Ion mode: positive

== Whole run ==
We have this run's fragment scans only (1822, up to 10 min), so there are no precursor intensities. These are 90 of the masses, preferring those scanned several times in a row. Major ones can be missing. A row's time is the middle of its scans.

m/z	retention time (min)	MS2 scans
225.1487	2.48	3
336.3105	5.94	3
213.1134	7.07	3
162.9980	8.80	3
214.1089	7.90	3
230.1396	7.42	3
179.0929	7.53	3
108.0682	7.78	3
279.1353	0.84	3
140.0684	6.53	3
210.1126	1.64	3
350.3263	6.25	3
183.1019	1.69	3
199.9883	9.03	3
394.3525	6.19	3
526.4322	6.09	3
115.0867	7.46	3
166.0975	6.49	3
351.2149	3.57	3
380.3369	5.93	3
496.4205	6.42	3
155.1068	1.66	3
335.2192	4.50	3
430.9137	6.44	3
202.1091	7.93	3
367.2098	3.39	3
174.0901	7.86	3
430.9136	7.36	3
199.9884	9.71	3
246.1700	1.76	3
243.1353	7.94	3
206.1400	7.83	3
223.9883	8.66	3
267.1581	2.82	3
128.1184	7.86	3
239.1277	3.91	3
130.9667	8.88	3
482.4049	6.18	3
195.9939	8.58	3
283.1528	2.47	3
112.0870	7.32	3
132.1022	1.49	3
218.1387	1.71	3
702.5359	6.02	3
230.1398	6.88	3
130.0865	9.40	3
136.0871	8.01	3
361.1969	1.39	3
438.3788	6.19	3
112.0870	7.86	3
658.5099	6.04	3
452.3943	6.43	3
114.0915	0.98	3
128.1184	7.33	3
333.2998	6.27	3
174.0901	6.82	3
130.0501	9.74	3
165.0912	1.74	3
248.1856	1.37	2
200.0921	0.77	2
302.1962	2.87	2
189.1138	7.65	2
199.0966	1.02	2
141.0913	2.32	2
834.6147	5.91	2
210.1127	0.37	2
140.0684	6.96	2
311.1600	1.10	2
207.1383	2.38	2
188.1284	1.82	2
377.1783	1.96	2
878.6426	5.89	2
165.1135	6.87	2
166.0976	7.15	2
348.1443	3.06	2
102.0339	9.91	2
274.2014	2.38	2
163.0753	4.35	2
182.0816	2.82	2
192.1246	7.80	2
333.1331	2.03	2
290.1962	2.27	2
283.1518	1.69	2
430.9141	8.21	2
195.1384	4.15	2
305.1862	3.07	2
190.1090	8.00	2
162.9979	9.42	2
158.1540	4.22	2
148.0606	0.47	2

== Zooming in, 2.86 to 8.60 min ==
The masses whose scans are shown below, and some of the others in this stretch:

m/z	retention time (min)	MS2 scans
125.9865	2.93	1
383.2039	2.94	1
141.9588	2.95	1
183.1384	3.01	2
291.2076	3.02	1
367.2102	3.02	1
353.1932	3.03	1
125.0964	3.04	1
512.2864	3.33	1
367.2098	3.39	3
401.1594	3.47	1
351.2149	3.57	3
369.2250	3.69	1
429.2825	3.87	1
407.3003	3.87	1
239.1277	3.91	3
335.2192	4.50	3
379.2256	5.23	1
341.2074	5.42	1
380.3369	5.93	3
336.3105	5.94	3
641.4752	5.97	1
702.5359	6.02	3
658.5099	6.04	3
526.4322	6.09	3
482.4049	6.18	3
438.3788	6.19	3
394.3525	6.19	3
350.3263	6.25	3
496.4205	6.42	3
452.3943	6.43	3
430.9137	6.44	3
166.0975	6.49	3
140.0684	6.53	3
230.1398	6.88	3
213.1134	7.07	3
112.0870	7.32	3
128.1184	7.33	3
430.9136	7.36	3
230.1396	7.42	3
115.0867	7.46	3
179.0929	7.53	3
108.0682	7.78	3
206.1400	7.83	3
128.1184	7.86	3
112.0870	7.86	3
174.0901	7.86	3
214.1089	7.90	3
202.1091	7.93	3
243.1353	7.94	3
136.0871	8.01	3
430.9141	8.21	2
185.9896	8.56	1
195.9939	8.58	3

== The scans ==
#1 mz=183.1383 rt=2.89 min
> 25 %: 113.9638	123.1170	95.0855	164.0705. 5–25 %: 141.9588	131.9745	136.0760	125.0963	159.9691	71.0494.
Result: Likely formula C11H18O2 ([M+H]+, ion C11H19O2+). Much of the strong signal is not assigned to this ion.

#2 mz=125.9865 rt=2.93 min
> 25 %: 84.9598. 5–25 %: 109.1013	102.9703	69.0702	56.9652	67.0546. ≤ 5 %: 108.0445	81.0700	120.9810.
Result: Probably not a sample metabolite as such: calcium adduct ion, CaC3H4NO2+.

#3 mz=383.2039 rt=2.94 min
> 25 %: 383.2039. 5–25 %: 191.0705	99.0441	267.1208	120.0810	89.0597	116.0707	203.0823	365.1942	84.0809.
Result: Precursor loses H2O to 365.1942. Fragments with one fitting formula: 120.0810 C8H10N+, 116.0707 C5H10NO2+, 99.0441 C5H7O2+, 89.0597 C4H9O2+, 84.0809 C5H10N+. Often a marker: 120.0810 (phenylalanine immonium), 89.0597 (polyethylene glycol unit), 84.0809 (lysine or pipecolate immonium); isomers are possible.

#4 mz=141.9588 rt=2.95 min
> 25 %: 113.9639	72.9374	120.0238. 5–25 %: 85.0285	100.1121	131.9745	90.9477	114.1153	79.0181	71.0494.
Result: Likely inorganic or metal-containing ion.

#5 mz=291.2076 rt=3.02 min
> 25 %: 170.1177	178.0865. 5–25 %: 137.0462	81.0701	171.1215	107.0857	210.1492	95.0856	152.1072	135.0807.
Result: Best ion formula, uncertain: C17H27N2O2+. This scan alone may not settle the call.
Assigned peaks:
  81.0701: C6H9+
  95.0856: C7H11+
  107.0857: C8H11+
  135.0807: C9H11O+
  152.1072: C9H14NO+
  170.1177: C9H16NO2+
  178.0865: C10H12NO2+
  210.1492: C12H20NO2+

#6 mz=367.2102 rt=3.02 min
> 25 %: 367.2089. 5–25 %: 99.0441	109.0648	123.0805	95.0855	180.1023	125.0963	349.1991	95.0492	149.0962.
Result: Ranked ion formulas (unconfirmed): C19H28N4NaO2+, score 0.10. Precursor loses H2O to 349.1991. Fragments with one fitting formula: 149.0962 C10H13O+, 125.0963 C8H13O+, 123.0805 C8H11O+, 109.0648 C7H9O+, 99.0441 C5H7O2+, 95.0855 C7H11+, 95.0492 C6H7O+.

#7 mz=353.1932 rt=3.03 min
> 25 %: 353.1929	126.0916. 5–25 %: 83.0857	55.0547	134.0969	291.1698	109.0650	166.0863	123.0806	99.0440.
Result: Fragments with one fitting formula: 134.0969 C9H12N+, 126.0916 C7H12NO+, 123.0806 C8H11O+, 109.0650 C7H9O+, 99.0440 C5H7O2+, 83.0857 C6H11+, 55.0547 C4H7+.

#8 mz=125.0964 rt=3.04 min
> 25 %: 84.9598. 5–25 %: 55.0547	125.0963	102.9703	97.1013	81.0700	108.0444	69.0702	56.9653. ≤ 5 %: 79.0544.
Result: Likely formula C8H12O ([M+H]+, ion C8H13O+). Much of the strong signal is not assigned to this ion.

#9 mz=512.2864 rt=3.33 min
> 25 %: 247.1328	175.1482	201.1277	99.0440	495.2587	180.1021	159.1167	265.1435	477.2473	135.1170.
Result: Ranked ion formulas (unconfirmed): C26H42NO9+, score 0.73. Under C26H42NO9+: fragments: 495.2587 C26H39O9+, 477.2473 C26H37O8+, 265.1435 C15H21O4+, 247.1328 C15H19O3+, 201.1277 C14H17O+, 180.1021 C10H14NO2+, 175.1482 C13H19+, 159.1167 C12H15+, 135.1170 C10H15+, 99.0440 C5H7O2+.

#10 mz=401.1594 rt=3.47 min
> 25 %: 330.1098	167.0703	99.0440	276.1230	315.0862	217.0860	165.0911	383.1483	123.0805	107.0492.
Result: Precursor loses H2O to 383.1483. Fragments with one fitting formula: 123.0805 C8H11O+, 107.0492 C7H7O+, 99.0440 C5H7O2+.

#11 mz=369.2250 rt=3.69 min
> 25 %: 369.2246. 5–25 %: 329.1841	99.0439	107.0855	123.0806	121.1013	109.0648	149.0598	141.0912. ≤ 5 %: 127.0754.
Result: The ion is C18H34NaO6+. Another ion of the same compound would help confirm this.
Assigned peaks:
  99.0439: C5H7O2+
  107.0855: C8H11+
  109.0648: C7H9O+
  121.1013: C9H13+
  123.0806: C8H11O+
  127.0754: C7H11O2+
  141.0912: C8H13O2+
  149.0598: C9H9O2+
  369.2246: precursor

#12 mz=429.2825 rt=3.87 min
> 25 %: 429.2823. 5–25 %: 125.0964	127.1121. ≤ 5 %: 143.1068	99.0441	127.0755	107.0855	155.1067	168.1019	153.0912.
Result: Fragments with one fitting formula: 155.1067 C9H15O2+, 143.1068 C8H15O2+, 127.1121 C8H15O+, 127.0755 C7H11O2+, 125.0964 C8H13O+, 107.0855 C8H11+, 99.0441 C5H7O2+.

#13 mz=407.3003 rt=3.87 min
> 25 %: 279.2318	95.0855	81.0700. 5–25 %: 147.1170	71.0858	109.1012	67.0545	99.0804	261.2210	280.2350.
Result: Likely formula C21H42O7 ([M+H]+, ion C21H43O7+).
Assigned peaks:
  67.0545: C5H7+
  71.0858: C5H11+
  81.0700: C6H9+
  95.0855: C7H11+
  99.0804: C6H11O+
  109.1012: C8H13+
  147.1170: C11H15+
  261.2210: C18H29O+
  279.2318: C18H31O2+

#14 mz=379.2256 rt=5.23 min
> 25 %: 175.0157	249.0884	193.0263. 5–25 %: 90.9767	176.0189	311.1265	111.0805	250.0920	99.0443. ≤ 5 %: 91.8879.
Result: Fragments with one fitting formula: 111.0805 C7H11O+, 99.0443 C5H7O2+.

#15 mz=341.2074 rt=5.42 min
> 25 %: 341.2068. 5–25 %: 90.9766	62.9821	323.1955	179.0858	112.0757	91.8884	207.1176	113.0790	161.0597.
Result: Fragments with one fitting formula: 112.0757 C6H10NO+.

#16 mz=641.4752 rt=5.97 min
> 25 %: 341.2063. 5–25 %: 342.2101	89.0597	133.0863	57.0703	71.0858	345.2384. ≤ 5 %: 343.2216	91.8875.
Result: Ranked ion formulas (unconfirmed): C35H65N2O8+, score 0.09. Fragments with one fitting formula: 133.0863 C6H13O3+, 89.0597 C4H9O2+, 71.0858 C5H11+, 57.0703 C4H9+.

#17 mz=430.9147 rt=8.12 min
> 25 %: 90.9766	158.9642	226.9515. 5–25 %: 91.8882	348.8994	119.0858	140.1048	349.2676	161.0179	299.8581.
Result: Likely salt cluster ion.

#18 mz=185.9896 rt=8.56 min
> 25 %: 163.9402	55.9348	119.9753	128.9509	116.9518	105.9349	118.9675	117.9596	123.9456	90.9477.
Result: Likely inorganic or metal-containing ion.

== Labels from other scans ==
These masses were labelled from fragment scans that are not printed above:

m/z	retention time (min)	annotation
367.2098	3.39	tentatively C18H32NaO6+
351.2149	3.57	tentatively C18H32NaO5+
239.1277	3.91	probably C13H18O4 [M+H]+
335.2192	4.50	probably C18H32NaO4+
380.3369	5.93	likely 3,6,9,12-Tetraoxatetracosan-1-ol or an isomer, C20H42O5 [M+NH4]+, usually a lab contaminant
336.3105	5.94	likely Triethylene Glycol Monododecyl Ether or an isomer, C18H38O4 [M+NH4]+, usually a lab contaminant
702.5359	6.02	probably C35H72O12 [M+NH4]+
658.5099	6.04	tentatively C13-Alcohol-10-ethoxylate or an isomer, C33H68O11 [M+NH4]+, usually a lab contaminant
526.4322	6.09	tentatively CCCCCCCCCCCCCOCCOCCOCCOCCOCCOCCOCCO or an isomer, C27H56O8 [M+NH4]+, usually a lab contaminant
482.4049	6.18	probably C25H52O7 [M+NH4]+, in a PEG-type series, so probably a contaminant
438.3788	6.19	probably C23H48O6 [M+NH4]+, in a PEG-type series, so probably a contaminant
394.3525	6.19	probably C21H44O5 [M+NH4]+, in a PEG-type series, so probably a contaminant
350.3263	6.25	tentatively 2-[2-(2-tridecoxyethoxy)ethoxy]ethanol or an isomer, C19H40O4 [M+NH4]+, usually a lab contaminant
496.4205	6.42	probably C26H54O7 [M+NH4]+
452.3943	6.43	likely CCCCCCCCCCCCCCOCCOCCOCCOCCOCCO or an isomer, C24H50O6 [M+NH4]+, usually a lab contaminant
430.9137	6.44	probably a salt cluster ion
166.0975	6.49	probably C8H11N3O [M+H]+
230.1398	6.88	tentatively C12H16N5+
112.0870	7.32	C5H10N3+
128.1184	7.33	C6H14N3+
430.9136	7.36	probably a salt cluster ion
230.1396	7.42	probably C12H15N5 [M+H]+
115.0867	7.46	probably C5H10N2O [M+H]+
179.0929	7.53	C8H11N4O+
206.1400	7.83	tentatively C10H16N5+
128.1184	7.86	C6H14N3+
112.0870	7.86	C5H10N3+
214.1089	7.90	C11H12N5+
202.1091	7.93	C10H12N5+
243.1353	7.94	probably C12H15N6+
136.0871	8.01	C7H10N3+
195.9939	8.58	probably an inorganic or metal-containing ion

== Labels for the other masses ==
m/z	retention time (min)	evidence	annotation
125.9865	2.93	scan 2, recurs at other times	probably a calcium adduct ion (perhaps background, or a peak's tail)
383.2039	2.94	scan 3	unknown
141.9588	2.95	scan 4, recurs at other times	probably an inorganic or metal-containing ion (perhaps background, or a peak's tail)
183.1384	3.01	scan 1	probably C11H18O2 [M+H]+ (the spectrum may be mixed)
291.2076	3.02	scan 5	tentatively C17H27N2O2+
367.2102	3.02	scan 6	unknown
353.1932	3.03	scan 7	unknown
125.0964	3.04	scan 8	probably C8H12O [M+H]+ (the spectrum may be mixed)
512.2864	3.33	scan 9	unknown
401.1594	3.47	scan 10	unknown
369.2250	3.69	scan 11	probably C18H34NaO6+
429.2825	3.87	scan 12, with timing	probably [M+Na]+ of the molecule that gives 407.3003 (C21H42O7)
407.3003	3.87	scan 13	probably C21H42O7 [M+H]+
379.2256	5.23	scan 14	unknown
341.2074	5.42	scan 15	unknown
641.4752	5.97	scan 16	unknown
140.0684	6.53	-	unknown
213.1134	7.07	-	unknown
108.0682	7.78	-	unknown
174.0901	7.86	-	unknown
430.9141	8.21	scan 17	probably a salt cluster ion
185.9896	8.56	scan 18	probably an inorganic or metal-containing ion

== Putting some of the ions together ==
- At 3.87 min, 2 masses probably come from one molecule, C21H42O7: 407.3003 [M+H]+ and 429.2825 [M+Na]+.